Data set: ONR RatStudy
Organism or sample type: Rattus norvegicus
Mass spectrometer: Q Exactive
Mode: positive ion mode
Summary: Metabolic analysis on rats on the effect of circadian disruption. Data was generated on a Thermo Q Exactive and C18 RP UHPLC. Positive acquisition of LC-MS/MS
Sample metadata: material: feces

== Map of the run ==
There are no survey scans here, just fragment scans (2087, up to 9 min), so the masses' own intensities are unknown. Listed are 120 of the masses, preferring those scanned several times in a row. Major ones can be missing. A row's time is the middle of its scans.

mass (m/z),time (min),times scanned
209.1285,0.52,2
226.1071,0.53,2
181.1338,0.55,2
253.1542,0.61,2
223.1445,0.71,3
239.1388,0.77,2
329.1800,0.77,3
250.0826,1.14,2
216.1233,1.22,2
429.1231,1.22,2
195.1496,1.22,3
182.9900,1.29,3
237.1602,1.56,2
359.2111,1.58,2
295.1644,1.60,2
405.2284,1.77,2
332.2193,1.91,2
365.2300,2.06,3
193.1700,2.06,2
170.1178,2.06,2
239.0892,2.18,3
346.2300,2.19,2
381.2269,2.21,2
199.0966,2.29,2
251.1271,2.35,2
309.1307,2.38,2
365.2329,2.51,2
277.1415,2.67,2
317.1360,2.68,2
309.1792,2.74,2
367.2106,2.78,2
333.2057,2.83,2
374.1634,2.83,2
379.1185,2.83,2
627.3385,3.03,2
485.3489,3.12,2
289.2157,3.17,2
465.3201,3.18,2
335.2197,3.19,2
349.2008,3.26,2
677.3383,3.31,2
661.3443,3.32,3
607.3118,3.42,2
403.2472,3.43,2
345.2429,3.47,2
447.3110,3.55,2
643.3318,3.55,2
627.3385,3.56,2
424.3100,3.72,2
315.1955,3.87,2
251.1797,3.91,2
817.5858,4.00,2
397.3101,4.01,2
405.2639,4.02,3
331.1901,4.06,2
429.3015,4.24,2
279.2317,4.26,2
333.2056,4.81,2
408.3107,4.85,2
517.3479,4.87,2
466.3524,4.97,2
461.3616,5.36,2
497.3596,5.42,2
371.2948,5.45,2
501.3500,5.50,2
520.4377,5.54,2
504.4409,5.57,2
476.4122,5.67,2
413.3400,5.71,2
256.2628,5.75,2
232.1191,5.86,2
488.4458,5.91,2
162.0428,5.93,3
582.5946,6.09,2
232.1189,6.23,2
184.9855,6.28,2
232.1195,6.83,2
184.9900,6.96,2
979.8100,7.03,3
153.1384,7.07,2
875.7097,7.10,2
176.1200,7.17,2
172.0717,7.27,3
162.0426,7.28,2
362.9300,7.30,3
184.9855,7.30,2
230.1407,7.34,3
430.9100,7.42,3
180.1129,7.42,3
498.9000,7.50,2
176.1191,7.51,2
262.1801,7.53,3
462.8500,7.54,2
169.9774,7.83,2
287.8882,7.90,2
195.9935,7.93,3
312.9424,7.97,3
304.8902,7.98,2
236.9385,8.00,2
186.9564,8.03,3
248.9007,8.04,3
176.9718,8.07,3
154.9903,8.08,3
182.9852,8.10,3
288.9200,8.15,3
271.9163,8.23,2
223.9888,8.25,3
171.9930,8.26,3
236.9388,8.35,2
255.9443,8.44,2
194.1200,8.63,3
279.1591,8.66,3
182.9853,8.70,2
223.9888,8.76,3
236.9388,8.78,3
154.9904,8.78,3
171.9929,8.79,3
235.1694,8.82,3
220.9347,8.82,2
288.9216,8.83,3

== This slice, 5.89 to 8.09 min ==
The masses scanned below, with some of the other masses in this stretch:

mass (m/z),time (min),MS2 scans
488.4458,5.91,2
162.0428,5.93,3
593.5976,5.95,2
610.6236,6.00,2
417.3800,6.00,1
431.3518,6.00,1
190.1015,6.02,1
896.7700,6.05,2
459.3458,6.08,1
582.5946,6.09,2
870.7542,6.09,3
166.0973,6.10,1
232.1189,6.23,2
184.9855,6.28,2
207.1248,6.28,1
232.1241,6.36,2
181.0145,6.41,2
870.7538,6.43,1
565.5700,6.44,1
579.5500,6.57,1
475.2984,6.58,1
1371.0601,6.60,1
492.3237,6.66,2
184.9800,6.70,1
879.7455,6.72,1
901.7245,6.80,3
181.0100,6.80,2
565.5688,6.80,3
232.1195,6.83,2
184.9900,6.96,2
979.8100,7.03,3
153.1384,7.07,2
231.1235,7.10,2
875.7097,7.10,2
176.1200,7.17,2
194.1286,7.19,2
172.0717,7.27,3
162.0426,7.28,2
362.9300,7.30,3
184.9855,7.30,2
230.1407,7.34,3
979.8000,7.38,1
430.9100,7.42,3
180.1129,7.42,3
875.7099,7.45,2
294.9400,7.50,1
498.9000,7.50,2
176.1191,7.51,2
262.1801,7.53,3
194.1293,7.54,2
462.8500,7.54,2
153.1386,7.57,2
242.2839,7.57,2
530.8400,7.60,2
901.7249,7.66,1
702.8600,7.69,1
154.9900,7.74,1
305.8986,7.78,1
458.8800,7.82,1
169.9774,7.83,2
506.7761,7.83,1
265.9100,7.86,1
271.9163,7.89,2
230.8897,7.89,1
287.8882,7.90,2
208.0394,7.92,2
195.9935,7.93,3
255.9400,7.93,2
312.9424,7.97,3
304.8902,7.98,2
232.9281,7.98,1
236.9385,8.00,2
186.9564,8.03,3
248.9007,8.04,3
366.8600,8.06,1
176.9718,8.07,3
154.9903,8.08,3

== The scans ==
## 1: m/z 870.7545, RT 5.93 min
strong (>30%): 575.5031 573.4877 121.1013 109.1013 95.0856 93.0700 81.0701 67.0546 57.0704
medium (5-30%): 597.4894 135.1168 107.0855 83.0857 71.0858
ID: Level 3: TG 52:5 | C55H96O6 | [M+NH4]+.
Fragment ions: 597.4894 C39H65O4+; 575.5031 C37H67O4+; 573.4877 C37H65O4+; 135.1168 C10H15+; 121.1013 C9H13+; 109.1013 C8H13+; 107.0855 C8H11+; 95.0856 C7H11+; 93.0700 C7H9+; 83.0857 C6H11+; 81.0701 C6H9+; 71.0858 C5H11+; 67.0546 C5H7+; 57.0704 C4H9+

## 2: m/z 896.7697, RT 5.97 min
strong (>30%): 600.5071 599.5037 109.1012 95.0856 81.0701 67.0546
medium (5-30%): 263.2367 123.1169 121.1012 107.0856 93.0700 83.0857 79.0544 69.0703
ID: Level 3: TG 54:6 | C57H98O6 | [M+NH4]+.
Fragment ions: 599.5037 C39H67O4+; 263.2367 C18H31O+; 123.1169 C9H15+; 121.1012 C9H13+; 109.1012 C8H13+; 107.0856 C8H11+; 95.0856 C7H11+; 93.0700 C7H9+; 83.0857 C6H11+; 81.0701 C6H9+; 79.0544 C6H7+; 69.0703 C5H9+; 67.0546 C5H7+

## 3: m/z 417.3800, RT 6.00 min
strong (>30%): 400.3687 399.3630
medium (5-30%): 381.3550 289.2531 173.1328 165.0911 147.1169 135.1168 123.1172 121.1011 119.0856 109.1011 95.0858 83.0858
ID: Fragments with one fitting formula: 173.1328 C13H17+, 147.1169 C11H15+, 135.1168 C10H15+, 123.1172 C9H15+, 121.1011 C9H13+, 119.0856 C9H11+, 109.1011 C8H13+, 95.0858 C7H11+, 83.0858 C6H11+.

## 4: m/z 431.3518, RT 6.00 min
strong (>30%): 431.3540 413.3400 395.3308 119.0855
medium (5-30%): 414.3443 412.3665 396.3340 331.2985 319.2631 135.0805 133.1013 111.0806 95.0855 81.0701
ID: Composition C28H47O3+; not identified further. Estimated probability 1.00. Likely class: Steroids and steroid derivatives.
Fragment ions: 431.3540 C28H47O3+ precursor; 413.3400 C28H45O2+ loss of H2O; 395.3308 C28H43O+ loss of 2 H2O; 331.2985 C23H39O+ loss of C5H8O2; 319.2631 C21H35O2+ loss of C7H12O; 135.0805 C9H11O+; 133.1013 C10H13+; 119.0855 C9H11+; 111.0806 C7H11O+; 95.0855 C7H11+; 81.0701 C6H9+

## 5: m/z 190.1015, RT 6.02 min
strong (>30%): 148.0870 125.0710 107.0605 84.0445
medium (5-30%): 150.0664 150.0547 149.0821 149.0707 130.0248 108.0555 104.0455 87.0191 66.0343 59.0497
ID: Fragments with one fitting formula: 84.0445 C4H6NO+, 59.0497 C3H7O+.

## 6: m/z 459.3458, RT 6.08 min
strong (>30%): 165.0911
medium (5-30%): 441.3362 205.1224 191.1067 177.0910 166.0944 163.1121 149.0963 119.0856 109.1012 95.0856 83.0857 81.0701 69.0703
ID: Ion C29H47O4+, likely [M+H]+ of C29H46O4; structure open. Estimated probability 0.73. Likely class: Prenol lipids.
Fragment ions: 441.3362 C29H45O3+ loss of H2O; 205.1224 C13H17O2+; 191.1067 C12H15O2+; 177.0910 C11H13O2+; 165.0911 C10H13O2+; 163.1121 C11H15O+; 149.0963 C10H13O+; 119.0856 C9H11+; 109.1012 C8H13+; 95.0856 C7H11+; 83.0857 C6H11+; 81.0701 C6H9+; 69.0703 C5H9+
Candidates for C29H46O4 [M+H]+, with the chance of each: CC(=CCCC(C)CCCC(C)CCCC1(C)CCc2c(C)c(O)c(C)c(C)c2O1)C(=O)O (in silico): 0.14; Cc1c(C)c2c(c(C=O)c1O)CCC(C)(C(=O)CCC(C)CCCC(C)CCCC(C)C)O2: 0.10; other: 0.76

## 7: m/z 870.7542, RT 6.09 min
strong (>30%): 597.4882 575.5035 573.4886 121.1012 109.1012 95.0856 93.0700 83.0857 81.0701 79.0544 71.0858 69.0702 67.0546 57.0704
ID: [M+NH4]+ of TG 52:5, C55H96O6 (rule-based lipid annotation). Sum composition; the individual chains are not resolved.
Fragment ions: 597.4882 C39H65O4+; 575.5035 C37H67O4+; 573.4886 C37H65O4+; 121.1012 C9H13+; 109.1012 C8H13+; 95.0856 C7H11+; 93.0700 C7H9+; 83.0857 C6H11+; 81.0701 C6H9+; 79.0544 C6H7+; 71.0858 C5H11+; 69.0702 C5H9+; 67.0546 C5H7+; 57.0704 C4H9+

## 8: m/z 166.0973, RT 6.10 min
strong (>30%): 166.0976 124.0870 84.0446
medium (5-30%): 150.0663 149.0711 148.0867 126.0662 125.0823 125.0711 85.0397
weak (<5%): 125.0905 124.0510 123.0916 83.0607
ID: Composition C8H12N3O+; not identified further. Estimated probability 1.00.
Fragment ions: 166.0976 C8H12N3O+ precursor; 150.0663 C7H8N3O+ loss of CH4; 149.0711 C8H9N2O+ loss of NH3; 148.0867 C8H10N3+ loss of H2O; 126.0662 C5H8N3O+ loss of C3H4; 125.0711 C6H9N2O+ loss of C2H3N; 124.0870 C6H10N3+ loss of C2H2O; 124.0510 C5H6N3O+ loss of C3H6; 85.0397 C3H5N2O+ loss of C5H7N; 84.0446 C4H6NO+ loss of C4H6N2; 83.0607 C4H7N2+ loss of C4H5NO

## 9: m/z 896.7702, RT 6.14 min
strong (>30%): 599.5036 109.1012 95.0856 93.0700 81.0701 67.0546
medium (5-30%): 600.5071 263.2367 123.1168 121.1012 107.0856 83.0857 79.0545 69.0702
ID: triacylglycerol; TG 54:6; C57H98O6; [M+NH4]+.
Fragment ions: 599.5036 C39H67O4+; 263.2367 C18H31O+; 123.1168 C9H15+; 121.1012 C9H13+; 109.1012 C8H13+; 107.0856 C8H11+; 95.0856 C7H11+; 93.0700 C7H9+; 83.0857 C6H11+; 81.0701 C6H9+; 79.0545 C6H7+; 69.0702 C5H9+; 67.0546 C5H7+

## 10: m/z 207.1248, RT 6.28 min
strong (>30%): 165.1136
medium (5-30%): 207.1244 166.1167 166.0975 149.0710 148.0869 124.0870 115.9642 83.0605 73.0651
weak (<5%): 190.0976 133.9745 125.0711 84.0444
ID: Ion C10H15N4O+, likely [M+H]+ of C10H14N4O; structure open. Estimated probability 0.79.
Fragment ions: 207.1244 C10H15N4O+ precursor; 166.0975 C8H12N3O+ loss of C2H3N; 165.1136 C8H13N4+ loss of C2H2O; 149.0710 C8H9N2O+ loss of C2H6N2; 148.0869 C8H10N3+ loss of C2H5NO; 124.0870 C6H10N3+ loss of C4H5NO; 83.0605 C4H7N2+ loss of C6H8N2O; 73.0651 C4H9O+ loss of C6H6N4

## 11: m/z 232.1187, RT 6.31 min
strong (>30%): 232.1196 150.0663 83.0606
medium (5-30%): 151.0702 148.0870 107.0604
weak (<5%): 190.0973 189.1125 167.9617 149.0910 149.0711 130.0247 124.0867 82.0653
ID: Ion C11H14N5O+, likely [M+H]+ of C11H13N5O; structure open. Estimated probability 0.83.
Fragment ions: 232.1196 C11H14N5O+ precursor; 190.0973 C10H12N3O+ loss of CH2N2; 150.0663 C7H8N3O+ loss of C4H6N2; 148.0870 C8H10N3+ loss of C3H4N2O; 107.0604 C6H7N2+ loss of C5H7N3O; 83.0606 C4H7N2+ loss of C7H7N3O

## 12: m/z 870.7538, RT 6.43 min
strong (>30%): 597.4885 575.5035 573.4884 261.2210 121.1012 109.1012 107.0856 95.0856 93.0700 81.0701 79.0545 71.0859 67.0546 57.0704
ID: Level 3: TG 52:5 | C55H96O6 | [M+NH4]+.
Fragment ions: 597.4885 C39H65O4+; 575.5035 C37H67O4+; 573.4884 C37H65O4+; 261.2210 C18H29O+; 121.1012 C9H13+; 109.1012 C8H13+; 107.0856 C8H11+; 95.0856 C7H11+; 93.0700 C7H9+; 81.0701 C6H9+; 79.0545 C6H7+; 71.0859 C5H11+; 67.0546 C5H7+; 57.0704 C4H9+

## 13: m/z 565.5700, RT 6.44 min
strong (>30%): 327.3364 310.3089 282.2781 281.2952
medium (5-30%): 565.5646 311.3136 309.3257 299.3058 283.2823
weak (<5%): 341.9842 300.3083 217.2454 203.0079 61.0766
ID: [M+H]+ of C36H72N2O2; probably N-[2-(hexadecanoylamino)ethyl]octadecanamide, CCCCCCCCCCCCCCCCCC(=O)NCCNC(=O)CCCCCCCCCCCCCCC or a near isomer. Estimated probability 0.73. Likely class: Fatty Acyls.
Fragment ions: 565.5646 C36H73N2O2+ precursor; 327.3364 C20H43N2O+; 310.3089 C20H40NO+; 309.3257 C20H41N2+; 299.3058 C18H39N2O+; 282.2781 C18H36NO+; 281.2952 C18H37N2+

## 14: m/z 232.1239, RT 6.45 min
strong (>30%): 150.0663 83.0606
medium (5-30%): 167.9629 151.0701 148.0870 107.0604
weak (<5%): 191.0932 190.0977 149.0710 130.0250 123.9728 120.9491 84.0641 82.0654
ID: Fragments with one fitting formula: 83.0606 C4H7N2+.

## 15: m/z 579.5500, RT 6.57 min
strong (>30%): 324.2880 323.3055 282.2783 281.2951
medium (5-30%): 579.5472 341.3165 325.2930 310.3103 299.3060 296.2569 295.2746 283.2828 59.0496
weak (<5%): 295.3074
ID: Ion C36H71N2O3+, likely [M+H]+ of C36H70N2O3; structure open. Estimated probability 0.83.
Fragment ions: 579.5472 C36H71N2O3+ precursor; 341.3165 C20H41N2O2+; 324.2880 C20H38NO2+; 323.3055 C20H39N2O+; 310.3103 C20H40NO+; 299.3060 C18H39N2O+; 296.2569 C18H34NO2+; 295.2746 C18H35N2O+; 282.2783 C18H36NO+; 281.2951 C18H37N2+; 59.0496 C3H7O+
Candidates for C36H70N2O3 [M+H]+, with the chance of each: CCCCCCCCCCCCCCCC(=O)NCCN(C(C)=O)C(=O)CCCCCCCCCCCCCCC (in silico): 0.13; CCCCCCCCCCCCCCCC(=O)N(CCNC(C)=O)C(=O)CCCCCCCCCCCCCCC (in silico): 0.03; other: 0.84

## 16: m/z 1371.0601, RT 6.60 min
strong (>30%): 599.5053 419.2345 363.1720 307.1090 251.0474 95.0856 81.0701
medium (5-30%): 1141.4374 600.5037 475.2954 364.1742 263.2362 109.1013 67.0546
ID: Fragments with one fitting formula: 109.1013 C8H13+, 95.0856 C7H11+, 81.0701 C6H9+, 67.0546 C5H7+.

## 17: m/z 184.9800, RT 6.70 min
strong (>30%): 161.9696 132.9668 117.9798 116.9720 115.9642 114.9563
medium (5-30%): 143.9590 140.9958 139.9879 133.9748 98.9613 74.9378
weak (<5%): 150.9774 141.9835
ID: Reads as inorganic or metal-containing ion. Estimated probability 0.80.

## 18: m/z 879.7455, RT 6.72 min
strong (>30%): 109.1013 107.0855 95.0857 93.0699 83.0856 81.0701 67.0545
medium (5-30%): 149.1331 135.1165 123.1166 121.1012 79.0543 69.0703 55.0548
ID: Ion C55H100NaO6+, likely [M+Na]+ of C55H100O6; structure open. Estimated probability 0.88. Likely class: Glycerolipids.
Fragment ions: 149.1331 C11H17+; 135.1165 C10H15+; 123.1166 C9H15+; 121.1012 C9H13+; 109.1013 C8H13+; 107.0855 C8H11+; 95.0857 C7H11+; 93.0699 C7H9+; 83.0856 C6H11+; 81.0701 C6H9+; 79.0543 C6H7+; 69.0703 C5H9+; 67.0545 C5H7+; 55.0548 C4H7+

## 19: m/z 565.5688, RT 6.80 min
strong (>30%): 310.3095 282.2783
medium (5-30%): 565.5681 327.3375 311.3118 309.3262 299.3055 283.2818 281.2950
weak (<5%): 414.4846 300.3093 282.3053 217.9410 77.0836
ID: [M+H]+ of C36H72N2O2; probably N-[2-(hexadecanoylamino)ethyl]octadecanamide, CCCCCCCCCCCCCCCCCC(=O)NCCNC(=O)CCCCCCCCCCCCCCC or a near isomer. Estimated probability 0.73. Likely class: Fatty Acyls.
Fragment ions: 565.5681 C36H73N2O2+ precursor; 327.3375 C20H43N2O+; 310.3095 C20H40NO+; 309.3262 C20H41N2+; 299.3055 C18H39N2O+; 282.2783 C18H36NO+; 281.2950 C18H37N2+

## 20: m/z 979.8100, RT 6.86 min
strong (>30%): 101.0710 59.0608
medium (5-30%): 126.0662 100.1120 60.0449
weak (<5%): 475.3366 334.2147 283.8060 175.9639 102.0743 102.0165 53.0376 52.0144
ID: Fragments with one fitting formula: 101.0710 C4H9N2O+, 100.1120 C6H14N+, 60.0449 C2H6NO+, 59.0608 C2H7N2+.

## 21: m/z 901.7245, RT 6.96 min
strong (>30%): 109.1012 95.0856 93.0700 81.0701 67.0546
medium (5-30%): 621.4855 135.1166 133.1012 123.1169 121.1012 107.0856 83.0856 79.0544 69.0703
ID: Tentative composition C57H98NaO6+.
Fragment ions: 135.1166 C10H15+; 133.1012 C10H13+; 123.1169 C9H15+; 121.1012 C9H13+; 109.1012 C8H13+; 107.0856 C8H11+; 95.0856 C7H11+; 93.0700 C7H9+; 83.0856 C6H11+; 81.0701 C6H9+; 79.0544 C6H7+; 69.0703 C5H9+; 67.0546 C5H7+

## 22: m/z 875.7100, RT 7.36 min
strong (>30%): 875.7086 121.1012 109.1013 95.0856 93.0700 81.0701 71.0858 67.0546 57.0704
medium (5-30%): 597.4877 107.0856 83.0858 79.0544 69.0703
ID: Tentative composition C55H96NaO6+.
Fragment ions: 875.7086 C55H96NaO6+ precursor; 121.1012 C9H13+; 109.1013 C8H13+; 107.0856 C8H11+; 95.0856 C7H11+; 93.0700 C7H9+; 83.0858 C6H11+; 81.0701 C6H9+; 79.0544 C6H7+; 71.0858 C5H11+; 69.0703 C5H9+; 67.0546 C5H7+; 57.0704 C4H9+

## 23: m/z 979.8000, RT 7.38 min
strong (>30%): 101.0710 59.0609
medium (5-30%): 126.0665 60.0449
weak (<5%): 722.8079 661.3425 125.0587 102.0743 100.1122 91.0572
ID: Fragments with one fitting formula: 101.0710 C4H9N2O+, 60.0449 C2H6NO+, 59.0609 C2H7N2+.

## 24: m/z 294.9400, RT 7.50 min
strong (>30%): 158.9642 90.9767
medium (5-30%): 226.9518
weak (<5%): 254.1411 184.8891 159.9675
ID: Reads as salt cluster ion. Estimated probability 0.80.

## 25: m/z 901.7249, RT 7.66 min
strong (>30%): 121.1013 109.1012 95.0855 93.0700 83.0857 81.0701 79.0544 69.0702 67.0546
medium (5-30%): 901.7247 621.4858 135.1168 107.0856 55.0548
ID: Tentative composition C57H98NaO6+.
Fragment ions: 901.7247 C57H98NaO6+ precursor; 135.1168 C10H15+; 121.1013 C9H13+; 109.1012 C8H13+; 107.0856 C8H11+; 95.0855 C7H11+; 93.0700 C7H9+; 83.0857 C6H11+; 81.0701 C6H9+; 79.0544 C6H7+; 69.0702 C5H9+; 67.0546 C5H7+; 55.0548 C4H7+

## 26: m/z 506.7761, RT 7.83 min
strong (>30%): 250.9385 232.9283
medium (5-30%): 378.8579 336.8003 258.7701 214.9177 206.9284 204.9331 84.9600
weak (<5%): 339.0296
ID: Reads as inorganic or metal-containing ion. Estimated probability 0.80.

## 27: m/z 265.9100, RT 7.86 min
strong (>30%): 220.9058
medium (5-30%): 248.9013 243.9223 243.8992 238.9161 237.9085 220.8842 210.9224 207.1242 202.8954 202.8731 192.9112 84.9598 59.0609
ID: Reads as inorganic or metal-containing ion. Estimated probability 0.80.

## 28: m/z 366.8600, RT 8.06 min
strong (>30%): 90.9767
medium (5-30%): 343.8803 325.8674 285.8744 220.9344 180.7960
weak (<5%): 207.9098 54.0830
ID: Reads as inorganic or metal-containing ion. Estimated probability 0.80.

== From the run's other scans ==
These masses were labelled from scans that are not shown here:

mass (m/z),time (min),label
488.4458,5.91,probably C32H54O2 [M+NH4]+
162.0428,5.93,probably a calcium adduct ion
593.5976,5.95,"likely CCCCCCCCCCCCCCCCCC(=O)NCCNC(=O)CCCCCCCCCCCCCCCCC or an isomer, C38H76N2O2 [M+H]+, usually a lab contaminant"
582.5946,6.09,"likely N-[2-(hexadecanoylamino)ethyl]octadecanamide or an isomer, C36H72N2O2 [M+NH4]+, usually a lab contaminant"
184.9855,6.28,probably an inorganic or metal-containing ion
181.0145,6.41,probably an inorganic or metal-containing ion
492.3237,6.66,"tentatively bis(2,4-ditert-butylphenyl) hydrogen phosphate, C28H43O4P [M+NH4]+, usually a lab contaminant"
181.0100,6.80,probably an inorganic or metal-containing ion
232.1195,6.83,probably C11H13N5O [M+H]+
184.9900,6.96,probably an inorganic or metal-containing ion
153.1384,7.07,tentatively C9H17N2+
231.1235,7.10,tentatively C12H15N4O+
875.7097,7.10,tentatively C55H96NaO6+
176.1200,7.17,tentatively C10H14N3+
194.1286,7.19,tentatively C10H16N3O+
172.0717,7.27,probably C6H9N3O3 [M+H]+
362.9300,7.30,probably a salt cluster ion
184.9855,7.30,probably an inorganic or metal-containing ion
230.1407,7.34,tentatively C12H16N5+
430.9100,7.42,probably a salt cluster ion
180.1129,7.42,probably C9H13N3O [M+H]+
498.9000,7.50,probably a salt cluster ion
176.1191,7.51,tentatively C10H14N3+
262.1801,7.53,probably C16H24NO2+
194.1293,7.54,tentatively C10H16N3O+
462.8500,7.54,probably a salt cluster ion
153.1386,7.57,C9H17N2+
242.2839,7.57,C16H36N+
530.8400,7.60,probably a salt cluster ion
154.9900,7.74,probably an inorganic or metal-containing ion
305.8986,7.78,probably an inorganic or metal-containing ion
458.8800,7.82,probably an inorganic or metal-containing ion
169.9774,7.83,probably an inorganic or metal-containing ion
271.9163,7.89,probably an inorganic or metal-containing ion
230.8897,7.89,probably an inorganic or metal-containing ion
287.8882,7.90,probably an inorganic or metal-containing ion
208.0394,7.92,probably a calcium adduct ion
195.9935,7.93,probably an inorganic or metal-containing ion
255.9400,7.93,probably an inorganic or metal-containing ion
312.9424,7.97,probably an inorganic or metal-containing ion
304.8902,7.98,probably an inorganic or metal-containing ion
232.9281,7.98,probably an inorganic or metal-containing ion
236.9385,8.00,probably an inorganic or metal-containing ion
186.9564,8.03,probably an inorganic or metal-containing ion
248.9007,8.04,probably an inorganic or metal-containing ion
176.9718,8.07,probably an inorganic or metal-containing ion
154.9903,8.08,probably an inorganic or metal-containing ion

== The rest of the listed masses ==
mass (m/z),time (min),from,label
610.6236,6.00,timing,"probably [M+NH4]+ of the molecule that gives 593.5976 (C38H76N2O2), usually a lab contaminant"
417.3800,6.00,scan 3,no label
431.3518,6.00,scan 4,C28H47O3+
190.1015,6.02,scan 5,no label
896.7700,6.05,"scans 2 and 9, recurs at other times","TG 54:6, C57H98O6 [M+NH4]+ (perhaps background, or a peak's tail)"
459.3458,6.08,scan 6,probably C29H46O4 [M+H]+
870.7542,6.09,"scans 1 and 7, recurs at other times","TG 52:5, C55H96O6 [M+NH4]+ (perhaps background, or a peak's tail)"
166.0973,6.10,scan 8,C8H12N3O+
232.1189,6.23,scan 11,probably C11H13N5O [M+H]+
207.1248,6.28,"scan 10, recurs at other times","probably C10H14N4O [M+H]+ (perhaps background, or a peak's tail)"
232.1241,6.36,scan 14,no label
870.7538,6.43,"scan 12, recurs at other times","TG 52:5, C55H96O6 [M+NH4]+ (perhaps background, or a peak's tail)"
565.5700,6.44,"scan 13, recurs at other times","likely N-[2-(hexadecanoylamino)ethyl]octadecanamide or an isomer, C36H72N2O2 [M+H]+, usually a lab contaminant (perhaps background, or a peak's tail)"
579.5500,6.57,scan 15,probably C36H70N2O3 [M+H]+
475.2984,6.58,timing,"probably [M+H]+ of the molecule that gives 492.3237 (C28H43O4P), usually a lab contaminant"
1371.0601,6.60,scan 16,no label
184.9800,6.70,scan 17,probably an inorganic or metal-containing ion
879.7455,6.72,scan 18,probably C55H100O6 [M+Na]+
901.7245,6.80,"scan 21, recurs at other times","tentatively C57H98NaO6+ (perhaps background, or a peak's tail)"
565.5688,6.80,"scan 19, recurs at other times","likely N-[2-(hexadecanoylamino)ethyl]octadecanamide or an isomer, C36H72N2O2 [M+H]+, usually a lab contaminant (perhaps background, or a peak's tail)"
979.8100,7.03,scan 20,no label
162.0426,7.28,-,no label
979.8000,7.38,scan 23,no label
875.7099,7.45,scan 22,tentatively C55H96NaO6+
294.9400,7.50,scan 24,probably a salt cluster ion
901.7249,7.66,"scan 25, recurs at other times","tentatively C57H98NaO6+ (perhaps background, or a peak's tail)"
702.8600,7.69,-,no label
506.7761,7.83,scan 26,probably an inorganic or metal-containing ion
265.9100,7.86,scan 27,probably an inorganic or metal-containing ion
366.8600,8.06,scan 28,probably an inorganic or metal-containing ion

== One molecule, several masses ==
- At 5.95 min, 2 masses probably come from one molecule, likely CCCCCCCCCCCCCCCCCC(=O)NCCNC(=O)CCCCCCCCCCCCCCCCC or an isomer (C38H76N2O2), usually a lab contaminant: 593.5976 [M+H]+ and 610.6236 [M+NH4]+.
- At 6.66 min, 2 masses probably come from one molecule, tentatively bis(2,4-ditert-butylphenyl) hydrogen phosphate (C28H43O4P), usually a lab contaminant: 492.3237 [M+NH4]+ and 475.2984 [M+H]+.